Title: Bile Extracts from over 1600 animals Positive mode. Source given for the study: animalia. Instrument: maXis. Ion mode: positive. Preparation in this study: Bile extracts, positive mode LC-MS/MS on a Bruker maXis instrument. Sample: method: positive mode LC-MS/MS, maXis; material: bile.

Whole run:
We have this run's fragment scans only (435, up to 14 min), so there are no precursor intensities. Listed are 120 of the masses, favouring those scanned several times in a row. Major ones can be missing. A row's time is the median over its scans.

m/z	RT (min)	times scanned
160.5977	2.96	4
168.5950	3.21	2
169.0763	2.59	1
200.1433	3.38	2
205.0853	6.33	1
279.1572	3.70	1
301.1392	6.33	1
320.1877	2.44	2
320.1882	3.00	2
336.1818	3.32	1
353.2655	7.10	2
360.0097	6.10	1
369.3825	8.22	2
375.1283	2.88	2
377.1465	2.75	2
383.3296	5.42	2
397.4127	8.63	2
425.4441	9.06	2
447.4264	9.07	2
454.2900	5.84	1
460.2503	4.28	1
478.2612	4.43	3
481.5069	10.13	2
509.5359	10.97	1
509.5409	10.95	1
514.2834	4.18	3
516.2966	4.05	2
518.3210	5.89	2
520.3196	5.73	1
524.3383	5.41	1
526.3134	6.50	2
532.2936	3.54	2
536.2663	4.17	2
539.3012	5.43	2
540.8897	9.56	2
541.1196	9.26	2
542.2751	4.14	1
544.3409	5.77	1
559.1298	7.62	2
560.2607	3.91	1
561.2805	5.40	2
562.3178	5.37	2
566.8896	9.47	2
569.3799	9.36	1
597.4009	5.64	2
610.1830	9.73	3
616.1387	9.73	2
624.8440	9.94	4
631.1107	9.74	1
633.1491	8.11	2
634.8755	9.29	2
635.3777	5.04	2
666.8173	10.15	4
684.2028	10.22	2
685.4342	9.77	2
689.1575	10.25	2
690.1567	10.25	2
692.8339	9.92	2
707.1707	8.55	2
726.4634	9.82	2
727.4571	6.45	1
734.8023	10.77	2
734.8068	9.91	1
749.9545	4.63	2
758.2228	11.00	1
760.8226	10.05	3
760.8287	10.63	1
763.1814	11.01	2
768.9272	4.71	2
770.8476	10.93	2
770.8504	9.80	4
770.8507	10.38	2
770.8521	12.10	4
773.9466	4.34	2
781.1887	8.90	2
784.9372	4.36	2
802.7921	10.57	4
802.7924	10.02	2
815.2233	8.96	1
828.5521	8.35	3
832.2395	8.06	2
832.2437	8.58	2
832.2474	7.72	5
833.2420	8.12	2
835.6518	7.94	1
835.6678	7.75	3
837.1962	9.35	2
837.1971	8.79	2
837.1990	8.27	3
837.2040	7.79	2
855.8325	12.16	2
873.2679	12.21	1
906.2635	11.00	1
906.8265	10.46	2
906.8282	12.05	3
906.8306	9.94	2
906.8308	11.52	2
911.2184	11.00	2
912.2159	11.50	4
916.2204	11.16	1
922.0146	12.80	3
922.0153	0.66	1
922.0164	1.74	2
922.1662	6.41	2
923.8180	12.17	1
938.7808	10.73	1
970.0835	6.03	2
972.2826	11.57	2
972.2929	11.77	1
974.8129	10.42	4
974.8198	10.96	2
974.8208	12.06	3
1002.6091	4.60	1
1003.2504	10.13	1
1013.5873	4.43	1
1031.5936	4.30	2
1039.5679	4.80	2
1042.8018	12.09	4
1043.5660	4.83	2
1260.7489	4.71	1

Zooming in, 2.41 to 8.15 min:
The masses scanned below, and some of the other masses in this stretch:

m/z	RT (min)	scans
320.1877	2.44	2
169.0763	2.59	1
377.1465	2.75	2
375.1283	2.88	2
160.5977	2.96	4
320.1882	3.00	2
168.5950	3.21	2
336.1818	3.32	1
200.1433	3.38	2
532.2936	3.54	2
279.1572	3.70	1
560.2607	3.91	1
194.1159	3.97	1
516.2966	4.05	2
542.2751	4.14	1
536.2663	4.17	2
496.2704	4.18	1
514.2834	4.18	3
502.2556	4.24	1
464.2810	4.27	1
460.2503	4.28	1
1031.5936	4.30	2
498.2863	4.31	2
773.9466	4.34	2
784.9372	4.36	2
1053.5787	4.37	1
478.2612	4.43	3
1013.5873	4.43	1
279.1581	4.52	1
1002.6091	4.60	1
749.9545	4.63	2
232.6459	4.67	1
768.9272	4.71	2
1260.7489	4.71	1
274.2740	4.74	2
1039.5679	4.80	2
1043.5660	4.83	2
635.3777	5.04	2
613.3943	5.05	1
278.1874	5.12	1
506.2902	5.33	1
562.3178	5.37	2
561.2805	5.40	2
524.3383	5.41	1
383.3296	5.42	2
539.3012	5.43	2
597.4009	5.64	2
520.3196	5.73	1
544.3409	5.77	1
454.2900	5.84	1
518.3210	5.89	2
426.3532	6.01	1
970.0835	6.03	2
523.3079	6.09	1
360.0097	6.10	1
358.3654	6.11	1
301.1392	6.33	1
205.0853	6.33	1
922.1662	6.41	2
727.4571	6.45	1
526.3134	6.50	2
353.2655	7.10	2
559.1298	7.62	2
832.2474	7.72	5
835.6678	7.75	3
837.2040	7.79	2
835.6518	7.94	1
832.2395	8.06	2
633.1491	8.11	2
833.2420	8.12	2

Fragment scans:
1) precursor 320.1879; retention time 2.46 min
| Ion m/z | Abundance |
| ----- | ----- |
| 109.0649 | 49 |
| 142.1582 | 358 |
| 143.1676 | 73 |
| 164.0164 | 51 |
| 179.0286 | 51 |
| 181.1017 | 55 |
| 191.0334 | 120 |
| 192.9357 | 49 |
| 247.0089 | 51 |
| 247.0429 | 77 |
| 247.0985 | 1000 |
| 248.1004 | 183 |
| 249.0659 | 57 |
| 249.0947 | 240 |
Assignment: [M+H]+ of C18H26ClN3, probably Chloroquine, CCN(CC)CCCC(C)Nc1ccnc2cc(Cl)ccc12. Estimated probability 0.88. Class: Quinolines and derivatives.
Candidates for C18H26ClN3 [M+H]+, with the chance of each: Chloroquine, CCN(CC)CCCC(C)Nc1ccnc2cc(Cl)ccc12, p=88%; none of these, p=12%
Peak assignments: 142.1582 C9H20N+; 247.0985 C14H16ClN2+ (loss of C4H11N)

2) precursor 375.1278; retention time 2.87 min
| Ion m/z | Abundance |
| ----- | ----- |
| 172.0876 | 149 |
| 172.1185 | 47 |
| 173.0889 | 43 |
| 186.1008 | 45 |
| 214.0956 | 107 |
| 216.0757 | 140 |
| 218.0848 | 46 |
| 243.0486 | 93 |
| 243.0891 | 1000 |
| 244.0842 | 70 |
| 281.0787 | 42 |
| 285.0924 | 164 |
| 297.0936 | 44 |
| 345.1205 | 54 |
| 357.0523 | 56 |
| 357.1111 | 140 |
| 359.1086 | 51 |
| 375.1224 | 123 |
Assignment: Likely formula C17H18N4O6 ([M+H]+, ion C17H19N4O6+). Estimated probability 0.94. Class: Pteridines and derivatives.
Candidates for C17H18N4O6 [M+H]+, with the chance of each: Cc1cc2nc3c(=O)[nH]c(=O)nc-3n(CC(O)C(O)C(=O)CO)c2cc1C, p=27%; Cc1cc2nc3c(=O)[nH]c(=O)nc-3n(CC3OC(O)C(O)C3O)c2cc1C, p=6%; none of these, p=67%
Peak assignments: 172.0876 C10H10N3+; 186.1008 C11H12N3+; 214.0956 C12H12N3O+; 216.0757 C11H10N3O2+; 345.1205 C16H17N4O5+ (loss of CH2O)

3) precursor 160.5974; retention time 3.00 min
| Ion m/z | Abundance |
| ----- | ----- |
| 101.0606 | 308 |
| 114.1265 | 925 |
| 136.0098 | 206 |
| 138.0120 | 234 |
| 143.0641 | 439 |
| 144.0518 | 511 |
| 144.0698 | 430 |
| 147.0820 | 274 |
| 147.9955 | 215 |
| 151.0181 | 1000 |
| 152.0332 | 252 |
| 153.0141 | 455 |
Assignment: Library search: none. No confident formula.

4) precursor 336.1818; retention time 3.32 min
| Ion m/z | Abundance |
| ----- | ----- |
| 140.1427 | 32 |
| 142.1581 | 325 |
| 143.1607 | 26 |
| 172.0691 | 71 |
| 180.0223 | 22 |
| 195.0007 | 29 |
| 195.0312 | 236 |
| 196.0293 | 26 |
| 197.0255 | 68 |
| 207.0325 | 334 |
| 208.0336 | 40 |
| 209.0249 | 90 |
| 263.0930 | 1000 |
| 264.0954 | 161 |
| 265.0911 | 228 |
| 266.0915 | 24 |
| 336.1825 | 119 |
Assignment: Likely formula C18H26ClN3O ([M+H]+, ion C18H27ClN3O+). Estimated probability 0.85. Class: Quinolines and derivatives.
Candidates for C18H26ClN3O [M+H]+, with the chance of each: CCN(CC)CCCC(C)Nc1ccnc2cc(O)cc(Cl)c12 (in silico), p=6%; CCN(CC)CCCC(C)Nc1ccnc2c(O)ccc(Cl)c12 (in silico), p=5%; CCN(CC)CCCC(C)Nc1cc(=O)[nH]c2cc(Cl)ccc12, p=5%; CCN(CC)CCCC(C)Nc1ccnc2cc(Cl)cc(O)c12 (in silico), p=4%; none of these, p=80%
Peak assignments: 142.1581 C9H20N+; 195.0312 C9H8ClN2O+; 207.0325 C10H8ClN2O+; 263.0930 C14H16ClN2O+ (loss of C4H11N); 336.1825 C18H27ClN3O+ precursor

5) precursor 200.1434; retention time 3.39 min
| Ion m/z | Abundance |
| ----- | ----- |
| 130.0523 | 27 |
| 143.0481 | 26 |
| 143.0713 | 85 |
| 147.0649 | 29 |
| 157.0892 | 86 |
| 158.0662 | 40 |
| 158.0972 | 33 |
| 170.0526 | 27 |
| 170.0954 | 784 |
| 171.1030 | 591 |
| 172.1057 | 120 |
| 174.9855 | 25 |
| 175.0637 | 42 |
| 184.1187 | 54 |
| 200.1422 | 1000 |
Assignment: Likely formula C14H17N ([M+H]+, ion C14H18N+). Estimated probability 0.98. Class: Quinolines and derivatives.
Peak assignments: 158.0972 C11H12N+ (loss of C3H6); 170.0954 C12H12N+ (loss of C2H6); 200.1422 C14H18N+ precursor

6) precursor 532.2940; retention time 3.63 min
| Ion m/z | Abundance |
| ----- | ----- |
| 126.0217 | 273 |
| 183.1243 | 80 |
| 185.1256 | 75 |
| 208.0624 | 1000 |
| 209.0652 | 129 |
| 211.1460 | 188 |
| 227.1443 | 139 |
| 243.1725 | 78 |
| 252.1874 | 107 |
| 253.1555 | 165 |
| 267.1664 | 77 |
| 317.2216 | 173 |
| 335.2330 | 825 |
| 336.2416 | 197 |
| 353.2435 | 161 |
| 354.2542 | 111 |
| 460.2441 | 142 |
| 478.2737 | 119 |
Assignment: Likely formula C26H45NO8S ([M+H]+, ion C26H46NO8S+). Estimated probability 0.93. Class: Steroids and steroid derivatives.
Peak assignments: 126.0217 C2H8NO3S+; 208.0624 C7H14NO4S+; 211.1460 C16H19+; 243.1725 C17H23O+; 353.2435 C24H33O2+

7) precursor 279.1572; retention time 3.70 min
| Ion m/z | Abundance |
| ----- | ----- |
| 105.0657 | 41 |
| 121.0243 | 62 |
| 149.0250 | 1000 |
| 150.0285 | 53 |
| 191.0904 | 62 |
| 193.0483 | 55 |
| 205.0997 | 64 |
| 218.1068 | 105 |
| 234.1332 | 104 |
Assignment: Likely formula C16H22O4 ([M+H]+, ion C16H23O4+). Some main peaks are unassigned, so the spectrum may be mixed.

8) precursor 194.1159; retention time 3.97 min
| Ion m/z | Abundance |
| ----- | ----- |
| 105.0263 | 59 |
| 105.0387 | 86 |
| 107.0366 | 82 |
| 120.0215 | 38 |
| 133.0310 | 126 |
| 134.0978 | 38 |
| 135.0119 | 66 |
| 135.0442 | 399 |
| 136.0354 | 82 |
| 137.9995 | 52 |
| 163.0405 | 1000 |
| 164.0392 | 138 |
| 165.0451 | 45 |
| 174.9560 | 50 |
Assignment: Composition C11H16NO2+; not identified further. Some main peaks are unassigned, so the spectrum may be mixed.

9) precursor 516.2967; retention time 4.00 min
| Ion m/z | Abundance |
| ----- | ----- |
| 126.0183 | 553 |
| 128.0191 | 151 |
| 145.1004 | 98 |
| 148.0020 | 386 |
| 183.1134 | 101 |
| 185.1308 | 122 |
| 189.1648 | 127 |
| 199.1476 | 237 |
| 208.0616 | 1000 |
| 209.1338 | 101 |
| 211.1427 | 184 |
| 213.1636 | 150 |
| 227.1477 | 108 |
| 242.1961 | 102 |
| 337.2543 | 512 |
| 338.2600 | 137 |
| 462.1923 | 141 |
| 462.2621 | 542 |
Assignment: Tentative: Taurocholic acid (C26H45NO7S, [M+H]+), CC(CCC(=O)NCCS(=O)(=O)O)C1CCC2C3C(O)CC4CC(O)CCC4(C)C3CC(O)C12C, or a close isomer. The isomer CC(CCC(=O)NCCS(=O)(=O)O)C1C(O)CC2C3C(O)CC4CC(O)CCC4(C)C3CCC21C fits about as well. Compound class: Lipids and lipid-like molecules / Steroids and steroid derivatives.
Peak assignments: 126.0183 C5H4NO3+; 128.0191 CH6NO6+; 145.1004 C11H13+; 185.1308 C14H17+; 199.1476 C15H19+; 213.1636 C16H21+; 227.1477 C13H23OS+

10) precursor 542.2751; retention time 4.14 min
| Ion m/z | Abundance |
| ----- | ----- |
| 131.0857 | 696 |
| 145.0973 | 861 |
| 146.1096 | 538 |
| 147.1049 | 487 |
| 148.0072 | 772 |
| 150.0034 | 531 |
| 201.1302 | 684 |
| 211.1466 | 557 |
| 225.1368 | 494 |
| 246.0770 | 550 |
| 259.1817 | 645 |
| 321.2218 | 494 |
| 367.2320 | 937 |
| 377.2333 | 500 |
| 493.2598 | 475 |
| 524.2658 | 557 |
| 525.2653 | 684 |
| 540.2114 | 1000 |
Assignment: Ion formula probably C27H44NO8S+. This ion alone may not settle the call. Estimated probability 0.78.
Peak assignments: 131.0857 C10H11+; 148.0072 C4H6NO3S+; 150.0034 C3H4NO6+; 201.1302 C11H21OS+; 211.1466 C16H19+; 321.2218 C20H33OS+; 524.2658 C27H42NO7S+ (loss of H2O)

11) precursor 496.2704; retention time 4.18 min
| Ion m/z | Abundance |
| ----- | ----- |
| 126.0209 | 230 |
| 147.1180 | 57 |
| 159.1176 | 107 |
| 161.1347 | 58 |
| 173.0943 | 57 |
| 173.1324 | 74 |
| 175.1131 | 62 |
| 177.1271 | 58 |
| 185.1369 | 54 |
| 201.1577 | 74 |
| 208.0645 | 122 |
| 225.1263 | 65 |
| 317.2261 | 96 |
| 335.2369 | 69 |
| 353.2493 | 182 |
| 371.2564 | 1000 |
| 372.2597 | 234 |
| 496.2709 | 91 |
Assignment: Composition C26H42NO6S+; not identified further. Estimated probability 0.97. Class: Steroids and steroid derivatives. A better scan would help confirm this.
Peak assignments: 126.0209 C2H8NO3S+; 147.1180 C11H15+; 159.1176 C12H15+; 161.1347 C9H21S+; 173.0943 C12H13O+; 173.1324 C13H17+; 177.1271 C12H17O+; 185.1369 C11H21S+; 208.0645 C7H14NO4S+; 225.1263 C16H17O+; 371.2564 C24H35O3+; 496.2709 C26H42NO6S+ precursor

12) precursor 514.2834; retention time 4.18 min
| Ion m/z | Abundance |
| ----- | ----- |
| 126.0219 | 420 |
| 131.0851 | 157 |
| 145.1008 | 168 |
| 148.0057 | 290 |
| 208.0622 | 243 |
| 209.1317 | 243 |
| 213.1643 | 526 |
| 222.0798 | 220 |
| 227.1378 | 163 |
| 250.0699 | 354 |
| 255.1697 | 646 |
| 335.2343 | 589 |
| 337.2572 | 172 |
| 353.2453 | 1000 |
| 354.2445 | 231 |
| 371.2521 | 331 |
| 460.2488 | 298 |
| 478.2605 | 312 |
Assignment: Composition C26H44NO7S+; not identified further. Estimated probability 0.93. Class: Steroids and steroid derivatives.
Peak assignments: 126.0219 C2H8NO3S+; 131.0851 C10H11+; 145.1008 C11H13+; 148.0057 C4H6NO3S+; 208.0622 C7H14NO4S+; 209.1317 C16H17+; 213.1643 C16H21+; 222.0798 C8H16NO4S+; 335.2343 C24H31O+; 353.2453 C24H33O2+; 460.2488 C26H38NO4S+ (loss of 3 H2O); 478.2605 C26H40NO5S+ (loss of 2 H2O)

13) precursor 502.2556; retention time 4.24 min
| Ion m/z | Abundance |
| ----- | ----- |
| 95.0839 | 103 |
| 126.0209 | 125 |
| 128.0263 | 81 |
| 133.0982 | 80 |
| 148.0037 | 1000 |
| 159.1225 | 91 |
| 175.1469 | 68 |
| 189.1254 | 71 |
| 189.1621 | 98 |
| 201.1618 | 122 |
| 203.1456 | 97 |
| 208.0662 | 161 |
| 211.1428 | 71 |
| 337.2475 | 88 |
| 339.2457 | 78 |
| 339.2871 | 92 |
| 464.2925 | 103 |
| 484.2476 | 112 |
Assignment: Ion formula probably C26H41NNaO5S+. This ion alone may not settle the call. Estimated probability 0.87.
Peak assignments: 126.0209 C2H8NO3S+; 203.1456 C11H23OS+; 337.2475 C22H34NaO+; 339.2871 C21H39O3+; 484.2476 C26H39NNaO4S+ (loss of H2O)

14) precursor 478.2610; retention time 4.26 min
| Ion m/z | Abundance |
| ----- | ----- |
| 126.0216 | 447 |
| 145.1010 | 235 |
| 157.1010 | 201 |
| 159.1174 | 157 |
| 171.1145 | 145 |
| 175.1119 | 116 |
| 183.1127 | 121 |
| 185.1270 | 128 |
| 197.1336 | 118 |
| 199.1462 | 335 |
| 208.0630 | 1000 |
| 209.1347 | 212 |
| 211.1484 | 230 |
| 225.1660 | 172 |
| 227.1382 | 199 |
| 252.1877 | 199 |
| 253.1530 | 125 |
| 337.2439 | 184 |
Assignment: Ion formula probably C26H40NO5S+. Estimated probability 0.58.
Peak assignments: 126.0216 C2H8NO3S+; 145.1010 C11H13+; 157.1010 C12H13+; 159.1174 C12H15+; 175.1119 C12H15O+; 199.1462 C15H19+; 208.0630 C7H14NO4S+; 209.1347 C13H21S+; 211.1484 C16H19+; 225.1660 C14H25S+

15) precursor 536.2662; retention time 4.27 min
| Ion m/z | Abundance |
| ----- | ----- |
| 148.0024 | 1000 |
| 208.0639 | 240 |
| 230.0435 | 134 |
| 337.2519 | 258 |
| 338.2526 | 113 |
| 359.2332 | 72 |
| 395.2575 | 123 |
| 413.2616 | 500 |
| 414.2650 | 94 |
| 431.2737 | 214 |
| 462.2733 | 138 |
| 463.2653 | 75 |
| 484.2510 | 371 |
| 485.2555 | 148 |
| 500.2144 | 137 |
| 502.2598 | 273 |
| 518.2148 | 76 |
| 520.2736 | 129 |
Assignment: [M+Na]+ of C26H43NO7S; a weak lead is CC(CCC(=O)NCCS(=O)(=O)O)C1CCC2C3C(O)CC4CC(O)CCC4(C)C3CC(=O)C12C or something close to it. Estimated probability 0.56.
Peak assignments: 208.0639 C7H14NO4S+; 413.2616 C24H38NaO4+; 431.2737 C24H40NaO5+

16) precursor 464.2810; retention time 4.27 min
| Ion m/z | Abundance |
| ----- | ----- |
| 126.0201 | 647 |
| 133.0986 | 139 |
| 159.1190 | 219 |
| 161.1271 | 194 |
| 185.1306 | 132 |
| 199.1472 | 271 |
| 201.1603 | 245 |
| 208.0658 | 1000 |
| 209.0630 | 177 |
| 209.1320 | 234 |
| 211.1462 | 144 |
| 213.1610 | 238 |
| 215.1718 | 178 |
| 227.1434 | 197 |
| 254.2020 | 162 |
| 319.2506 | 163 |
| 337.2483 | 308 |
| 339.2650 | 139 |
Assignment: Composition C26H42NO4S+; not identified further.

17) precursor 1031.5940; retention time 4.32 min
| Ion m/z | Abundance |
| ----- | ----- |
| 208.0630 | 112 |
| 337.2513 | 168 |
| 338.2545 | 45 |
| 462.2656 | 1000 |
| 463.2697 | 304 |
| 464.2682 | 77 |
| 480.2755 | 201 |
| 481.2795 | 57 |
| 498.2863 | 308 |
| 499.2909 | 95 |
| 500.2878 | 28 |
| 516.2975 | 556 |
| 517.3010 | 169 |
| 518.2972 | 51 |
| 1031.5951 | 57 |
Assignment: Composition C52H91N2O14S2+; not identified further. Estimated probability 1.00. Class: Steroids and steroid derivatives.
Peak assignments: 208.0630 C7H14NO4S+; 1031.5951 C52H91N2O14S2+ precursor

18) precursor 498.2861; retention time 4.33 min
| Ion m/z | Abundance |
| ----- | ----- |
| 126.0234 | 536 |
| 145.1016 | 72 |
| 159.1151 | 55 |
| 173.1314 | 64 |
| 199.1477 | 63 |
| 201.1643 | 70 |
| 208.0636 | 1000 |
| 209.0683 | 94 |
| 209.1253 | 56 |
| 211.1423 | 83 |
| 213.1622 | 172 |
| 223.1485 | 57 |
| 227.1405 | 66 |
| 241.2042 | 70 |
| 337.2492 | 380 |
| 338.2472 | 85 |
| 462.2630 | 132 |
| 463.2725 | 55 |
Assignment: [M+H-H2O]+ of C26H45NO7S; a weak lead is CC(CCC(=O)NCCS(=O)(=O)O)C1C(O)CC2C3C(O)CC4CC(O)CCC4(C)C3CCC21C or something close to it. Estimated probability 0.60. Class: Steroids and steroid derivatives.
Candidates, with the chance of each: CC(CCC(=O)NCCS(=O)(=O)O)C1C(O)CC2C3C(O)CC4CC(O)CCC4(C)C3CCC21C as [M+H-H2O]+, p=9%; CC(C=CC(=O)NCCS(=O)(=O)O)C1CCC2C3CCC4CC(O)CCC4(C)C3CC(O)C12C as [M+H]+ (in silico), p=4%; none of these, p=87%
Peak assignments: 145.1016 C11H13+; 159.1151 C12H15+; 173.1314 C13H17+; 199.1477 C15H19+; 201.1643 C15H21+; 208.0636 C7H14NO4S+; 213.1622 C16H21+; 223.1485 C17H19+; 227.1405 C16H19O+; 337.2492 C24H33O+; 338.2472 C23H32NO+; 462.2630 C26H40NO4S+ (loss of 2 H2O)

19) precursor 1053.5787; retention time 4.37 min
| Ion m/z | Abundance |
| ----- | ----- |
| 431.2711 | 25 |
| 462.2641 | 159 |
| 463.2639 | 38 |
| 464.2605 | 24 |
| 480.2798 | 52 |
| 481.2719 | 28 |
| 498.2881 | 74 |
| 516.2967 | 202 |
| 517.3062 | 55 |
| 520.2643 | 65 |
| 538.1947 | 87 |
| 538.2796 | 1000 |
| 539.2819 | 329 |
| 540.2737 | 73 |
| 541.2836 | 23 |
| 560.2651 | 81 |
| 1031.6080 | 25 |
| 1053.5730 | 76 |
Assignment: Composition C52H90N2NaO14S2+; not identified further. Some main peaks are unassigned, so the spectrum may be mixed.

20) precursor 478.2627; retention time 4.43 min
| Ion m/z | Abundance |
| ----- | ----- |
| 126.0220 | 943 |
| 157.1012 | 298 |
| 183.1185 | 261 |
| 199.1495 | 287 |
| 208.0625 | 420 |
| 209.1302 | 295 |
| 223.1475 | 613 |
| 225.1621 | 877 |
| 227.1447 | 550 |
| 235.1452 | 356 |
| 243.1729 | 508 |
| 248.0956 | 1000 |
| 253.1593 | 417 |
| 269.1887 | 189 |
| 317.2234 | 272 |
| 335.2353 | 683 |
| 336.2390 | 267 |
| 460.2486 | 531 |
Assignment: Composition C26H40NO5S+; not identified further. Estimated probability 0.97. Class: Steroids and steroid derivatives.
Peak assignments: 126.0220 C2H8NO3S+; 157.1012 C12H13+; 183.1185 C11H19S+; 208.0625 C7H14NO4S+; 209.1302 C16H17+; 223.1475 C17H19+; 225.1621 C17H21+; 243.1729 C17H23O+; 248.0956 C10H18NO4S+; 269.1887 C19H25O+; 317.2234 C24H29+; 335.2353 C24H31O+; 460.2486 C26H38NO4S+ (loss of H2O)

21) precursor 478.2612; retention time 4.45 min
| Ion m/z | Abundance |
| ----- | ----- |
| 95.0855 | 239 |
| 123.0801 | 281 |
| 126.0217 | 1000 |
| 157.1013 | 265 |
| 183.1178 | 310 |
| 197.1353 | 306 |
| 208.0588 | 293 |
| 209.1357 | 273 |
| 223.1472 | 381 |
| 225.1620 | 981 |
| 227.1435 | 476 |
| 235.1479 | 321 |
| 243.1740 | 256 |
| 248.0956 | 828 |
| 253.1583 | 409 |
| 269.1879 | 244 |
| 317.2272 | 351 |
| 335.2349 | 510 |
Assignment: Composition C26H40NO5S+; not identified further. Estimated probability 0.97. Class: Steroids and steroid derivatives.
Peak assignments: 95.0855 C7H11+; 123.0801 C8H11O+; 126.0217 C2H8NO3S+; 157.1013 C12H13+; 183.1178 C14H15+; 197.1353 C12H21S+; 208.0588 C10H10NO4+; 209.1357 C13H21S+; 223.1472 C17H19+; 225.1620 C17H21+; 227.1435 C16H19O+; 235.1479 C18H19+; 243.1740 C17H23O+; 248.0956 C10H18NO4S+; 253.1583 C18H21O+; 269.1879 C19H25O+; 335.2349 C24H31O+

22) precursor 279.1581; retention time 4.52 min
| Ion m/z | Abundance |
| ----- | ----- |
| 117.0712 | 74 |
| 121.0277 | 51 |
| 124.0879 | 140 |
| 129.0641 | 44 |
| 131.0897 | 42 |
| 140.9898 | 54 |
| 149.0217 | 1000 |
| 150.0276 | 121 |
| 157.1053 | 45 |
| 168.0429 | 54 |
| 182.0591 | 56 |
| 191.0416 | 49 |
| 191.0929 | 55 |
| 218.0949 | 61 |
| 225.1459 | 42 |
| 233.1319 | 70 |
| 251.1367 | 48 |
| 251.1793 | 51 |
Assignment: Likely formula C16H22O4 ([M+H]+, ion C16H23O4+). Estimated probability 0.82. Class: Benzene and substituted derivatives.
Candidates for C16H22O4 [M+H]+, with the chance of each: Dibutyl phthalate, CCCCOC(=O)c1ccccc1C(=O)OCCCC, p=29%; Diisobutyl phthalate, CC(C)COC(=O)c1ccccc1C(=O)OCC(C)C, p=7%; none of these, p=64%
Peak assignments: 117.0712 C9H9+; 121.0277 C7H5O2+; 149.0217 C8H5O3+

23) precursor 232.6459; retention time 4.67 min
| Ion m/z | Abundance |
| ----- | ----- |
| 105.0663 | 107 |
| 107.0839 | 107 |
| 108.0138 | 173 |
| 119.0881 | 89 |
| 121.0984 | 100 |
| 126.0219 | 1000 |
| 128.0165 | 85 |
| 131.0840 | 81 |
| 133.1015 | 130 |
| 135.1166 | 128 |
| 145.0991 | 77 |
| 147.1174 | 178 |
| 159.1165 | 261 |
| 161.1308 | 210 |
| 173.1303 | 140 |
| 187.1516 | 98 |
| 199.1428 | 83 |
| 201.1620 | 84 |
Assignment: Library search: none. No confident formula.

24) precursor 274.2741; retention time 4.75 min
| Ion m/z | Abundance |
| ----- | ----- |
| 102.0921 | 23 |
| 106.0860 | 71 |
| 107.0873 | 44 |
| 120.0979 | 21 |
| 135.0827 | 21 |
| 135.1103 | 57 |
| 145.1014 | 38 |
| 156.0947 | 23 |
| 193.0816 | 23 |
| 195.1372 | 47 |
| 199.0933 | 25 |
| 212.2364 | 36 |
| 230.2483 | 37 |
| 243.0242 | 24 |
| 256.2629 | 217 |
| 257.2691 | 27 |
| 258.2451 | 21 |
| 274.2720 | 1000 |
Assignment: Likely formula C16H35NO2 ([M+H]+, ion C16H36NO2+). Estimated probability 0.80.
Candidates, with the chance of each: Palmitic acid, CCCCCCCCCCCCCCCC(=O)O as [M+NH4]+, p=10%; Lauryldiethanolamine, CCCCCCCCCCCCN(CCO)CCO as [M+H]+, p=4%; none of these, p=86%
Peak assignments: 102.0921 C5H12NO+; 106.0860 C4H12NO2+; 212.2364 C14H30N+ (loss of C2H6O2); 230.2483 C14H32NO+ (loss of C2H4O); 256.2629 C16H34NO+ (loss of H2O); 274.2720 C16H36NO2+ precursor

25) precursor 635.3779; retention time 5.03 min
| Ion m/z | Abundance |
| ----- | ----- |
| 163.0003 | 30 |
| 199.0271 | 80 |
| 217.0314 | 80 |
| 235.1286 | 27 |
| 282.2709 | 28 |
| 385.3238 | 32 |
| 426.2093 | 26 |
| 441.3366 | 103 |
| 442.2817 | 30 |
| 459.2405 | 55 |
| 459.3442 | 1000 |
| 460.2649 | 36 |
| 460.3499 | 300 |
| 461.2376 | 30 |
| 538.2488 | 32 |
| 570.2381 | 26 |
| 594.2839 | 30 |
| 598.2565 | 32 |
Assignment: Likely formula C33H56O10 ([M+Na]+, ion C33H56NaO10+). Estimated probability 0.89. Class: Steroids and steroid derivatives.
Candidates for C33H56O10 [M+Na]+, with the chance of each: cholestane-3,7,12,25-tetrol-3-glucuronide, CC(CCCC(C)(C)O)C1CCC2C3C(O)CC4CC(OC5OC(C(=O)O)C(O)C(O)C5O)CCC4(C)C3CC(O)C12C, p=17%; CC(C)CC(CC(C)C1CCC2C3C(O)CC4CC(O)CCC4(C)C3CC(O)C12C)OC1OC(C(=O)O)C(O)C(O)C1O, p=3%; none of these, p=80%
Peak assignments: 217.0314 C6H10NaO7+; 459.3442 C27H48NaO4+

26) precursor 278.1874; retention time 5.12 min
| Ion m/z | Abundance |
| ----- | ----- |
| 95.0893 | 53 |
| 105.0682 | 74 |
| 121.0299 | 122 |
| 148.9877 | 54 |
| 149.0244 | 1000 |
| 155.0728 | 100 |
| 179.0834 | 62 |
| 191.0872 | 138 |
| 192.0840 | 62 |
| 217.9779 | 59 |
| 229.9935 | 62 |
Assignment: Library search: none. Tentative formulas, best first: C20H24N+, score 0.43.

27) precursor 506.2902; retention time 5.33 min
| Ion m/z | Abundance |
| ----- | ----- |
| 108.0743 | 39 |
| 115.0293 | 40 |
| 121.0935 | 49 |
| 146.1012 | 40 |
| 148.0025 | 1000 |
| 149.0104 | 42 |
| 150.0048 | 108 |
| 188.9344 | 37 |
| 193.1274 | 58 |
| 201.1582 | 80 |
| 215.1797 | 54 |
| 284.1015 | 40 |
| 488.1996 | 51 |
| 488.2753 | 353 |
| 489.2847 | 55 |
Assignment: Likely formula C26H45NO5S ([M+Na]+, ion C26H45NNaO5S+). A better scan would help confirm this. Estimated probability 0.72.
Peak assignments: 215.1797 C16H23+; 488.2753 C26H43NNaO4S+ (loss of H2O)

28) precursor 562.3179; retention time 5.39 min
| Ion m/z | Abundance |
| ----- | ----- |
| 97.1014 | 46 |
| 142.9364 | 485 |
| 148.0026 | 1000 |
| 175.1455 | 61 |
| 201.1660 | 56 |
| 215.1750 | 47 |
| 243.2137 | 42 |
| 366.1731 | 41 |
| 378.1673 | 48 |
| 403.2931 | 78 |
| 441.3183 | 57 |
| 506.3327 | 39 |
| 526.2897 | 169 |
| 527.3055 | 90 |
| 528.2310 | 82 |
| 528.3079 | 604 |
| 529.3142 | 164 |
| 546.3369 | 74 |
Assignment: Composition C29H49NNaO6S+; not identified further. This ion alone may not settle the call.

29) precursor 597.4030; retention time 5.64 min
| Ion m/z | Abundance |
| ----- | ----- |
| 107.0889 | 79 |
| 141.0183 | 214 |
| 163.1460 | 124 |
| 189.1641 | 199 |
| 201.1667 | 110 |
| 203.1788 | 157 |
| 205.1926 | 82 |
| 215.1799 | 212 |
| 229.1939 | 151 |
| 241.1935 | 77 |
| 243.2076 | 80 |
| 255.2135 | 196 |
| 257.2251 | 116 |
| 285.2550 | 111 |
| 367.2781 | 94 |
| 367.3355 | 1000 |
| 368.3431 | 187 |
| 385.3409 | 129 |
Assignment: Likely formula C33H56O9 ([M+H]+, ion C33H57O9+). Estimated probability 0.95. Class: Steroids and steroid derivatives.
Peak assignments: 141.0183 C6H5O4+; 189.1641 C14H21+; 203.1788 C15H23+; 215.1799 C16H23+; 229.1939 C17H25+; 241.1935 C18H25+; 257.2251 C19H29+; 285.2550 C21H33+; 367.3355 C27H43+

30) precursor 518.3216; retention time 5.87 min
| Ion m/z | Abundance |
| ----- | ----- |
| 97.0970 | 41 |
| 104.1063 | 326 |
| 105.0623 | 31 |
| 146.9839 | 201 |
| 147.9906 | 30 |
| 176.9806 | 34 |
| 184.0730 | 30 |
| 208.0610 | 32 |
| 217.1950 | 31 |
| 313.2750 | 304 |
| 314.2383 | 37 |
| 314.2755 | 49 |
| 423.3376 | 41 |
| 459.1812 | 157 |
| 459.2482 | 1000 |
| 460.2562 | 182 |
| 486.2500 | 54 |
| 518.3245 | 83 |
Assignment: [M+Na]+ of LPC 16:0, C24H50NO7P. Estimated probability 0.93.
Peak assignments: 104.1063 C5H14NO+; 146.9839 C4H4O4P+; 313.2750 C19H37O3+; 459.2482 C21H41NaO7P+ (loss of C3H9N); 518.3245 C24H50NNaO7P+ precursor

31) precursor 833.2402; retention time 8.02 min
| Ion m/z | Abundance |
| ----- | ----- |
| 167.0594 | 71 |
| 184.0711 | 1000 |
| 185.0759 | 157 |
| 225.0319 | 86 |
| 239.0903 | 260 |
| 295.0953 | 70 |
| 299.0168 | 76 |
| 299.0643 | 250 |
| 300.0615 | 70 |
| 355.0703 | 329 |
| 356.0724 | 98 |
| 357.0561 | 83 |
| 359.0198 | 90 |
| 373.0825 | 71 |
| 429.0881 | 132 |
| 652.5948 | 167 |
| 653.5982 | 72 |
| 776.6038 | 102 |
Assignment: Reads as siloxane background ion. A better scan would help confirm this. Estimated probability 0.93.

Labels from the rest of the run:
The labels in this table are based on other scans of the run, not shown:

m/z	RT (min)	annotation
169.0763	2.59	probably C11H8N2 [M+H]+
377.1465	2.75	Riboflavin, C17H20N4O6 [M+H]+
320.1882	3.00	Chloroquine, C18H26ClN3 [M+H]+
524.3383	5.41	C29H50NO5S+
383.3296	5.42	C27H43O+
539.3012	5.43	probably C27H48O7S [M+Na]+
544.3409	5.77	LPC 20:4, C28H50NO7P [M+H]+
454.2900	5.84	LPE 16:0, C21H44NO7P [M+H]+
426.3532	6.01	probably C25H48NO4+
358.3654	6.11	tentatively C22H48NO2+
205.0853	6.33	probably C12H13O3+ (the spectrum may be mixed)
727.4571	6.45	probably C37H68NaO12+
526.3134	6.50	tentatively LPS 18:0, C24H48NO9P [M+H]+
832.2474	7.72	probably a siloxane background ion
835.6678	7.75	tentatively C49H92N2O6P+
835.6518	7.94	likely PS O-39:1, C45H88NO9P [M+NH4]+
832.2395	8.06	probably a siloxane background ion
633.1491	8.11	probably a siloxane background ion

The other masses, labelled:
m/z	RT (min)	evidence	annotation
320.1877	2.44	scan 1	likely Chloroquine, C18H26ClN3 [M+H]+
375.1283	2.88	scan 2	probably C17H18N4O6 [M+H]+
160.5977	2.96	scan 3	unlabelled
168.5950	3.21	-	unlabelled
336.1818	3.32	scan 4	probably C18H26ClN3O [M+H]+
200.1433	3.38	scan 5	probably C14H17N [M+H]+
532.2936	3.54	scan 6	probably C26H45NO8S [M+H]+
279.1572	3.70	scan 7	probably C16H22O4 [M+H]+ (the spectrum may be mixed)
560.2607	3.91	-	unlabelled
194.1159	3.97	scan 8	probably C11H16NO2+ (the spectrum may be mixed)
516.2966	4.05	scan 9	tentatively Taurocholic acid or an isomer, C26H45NO7S [M+H]+
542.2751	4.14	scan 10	tentatively C27H44NO8S+
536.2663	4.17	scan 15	tentatively CC(CCC(=O)NCCS(=O)(=O)O)C1CCC2C3C(O)CC4CC(O)CCC4(C)C3CC(=O)C12C or an isomer, C26H43NO7S [M+Na]+
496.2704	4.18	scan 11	probably C26H42NO6S+
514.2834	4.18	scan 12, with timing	probably [M+H]+ of the molecule that gives 536.2663 (C26H43NO7S)
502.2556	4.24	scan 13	tentatively C26H41NNaO5S+
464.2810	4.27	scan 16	probably C26H42NO4S+
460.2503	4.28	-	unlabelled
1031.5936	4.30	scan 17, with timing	probably [2M+H]+ of the molecule that gives 498.2863 (C26H45NO7S)
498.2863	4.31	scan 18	tentatively CC(CCC(=O)NCCS(=O)(=O)O)C1C(O)CC2C3C(O)CC4CC(O)CCC4(C)C3CCC21C or an isomer, C26H45NO7S [M+H-H2O]+
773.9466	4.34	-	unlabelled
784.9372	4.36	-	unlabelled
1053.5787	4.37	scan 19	probably C52H90N2NaO14S2+ (the spectrum may be mixed)
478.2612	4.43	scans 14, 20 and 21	tentatively C26H40NO5S+
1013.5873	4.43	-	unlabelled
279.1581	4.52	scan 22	probably C16H22O4 [M+H]+
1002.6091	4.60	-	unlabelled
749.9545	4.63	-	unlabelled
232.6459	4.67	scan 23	unlabelled
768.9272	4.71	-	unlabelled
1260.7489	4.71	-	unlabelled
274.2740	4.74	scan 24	probably C16H35NO2 [M+H]+
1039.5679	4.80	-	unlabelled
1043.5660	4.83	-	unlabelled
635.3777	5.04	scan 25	probably C33H56O10 [M+Na]+
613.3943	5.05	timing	probably [M+H]+ of the molecule that gives 635.3777 (C33H56O10)
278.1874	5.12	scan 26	unlabelled
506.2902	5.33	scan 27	probably C26H45NO5S [M+Na]+
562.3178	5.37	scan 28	probably C29H49NNaO6S+
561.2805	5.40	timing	probably [M+2Na-H]+ of the molecule that gives 539.3012 (C27H48O7S)
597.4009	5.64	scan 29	probably C33H56O9 [M+H]+
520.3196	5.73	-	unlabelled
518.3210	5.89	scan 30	LPC 16:0, C24H50NO7P [M+Na]+
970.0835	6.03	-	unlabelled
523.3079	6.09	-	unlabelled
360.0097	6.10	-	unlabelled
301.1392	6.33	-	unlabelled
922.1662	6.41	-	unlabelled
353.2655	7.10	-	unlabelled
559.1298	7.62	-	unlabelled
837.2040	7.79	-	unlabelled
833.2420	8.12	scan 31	probably a siloxane background ion

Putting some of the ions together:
- At 4.17 min, 2 masses probably come from one molecule, tentatively CC(CCC(=O)NCCS(=O)(=O)O)C1CCC2C3C(O)CC4CC(O)CCC4(C)C3CC(=O)C12C or an isomer (C26H43NO7S): 536.2663 [M+Na]+ and 514.2834 [M+H]+.
- At 4.31 min, 2 masses probably come from one molecule, tentatively CC(CCC(=O)NCCS(=O)(=O)O)C1C(O)CC2C3C(O)CC4CC(O)CCC4(C)C3CCC21C or an isomer (C26H45NO7S): 498.2863 [M+H-H2O]+ and 1031.5936 [2M+H]+.
- At 5.04 min, 2 masses probably come from one molecule, C33H56O10: 635.3777 [M+Na]+ and 613.3943 [M+H]+.
- At 5.43 min, 2 masses probably come from one molecule, C27H48O7S: 539.3012 [M+Na]+ and 561.2805 [M+2Na-H]+.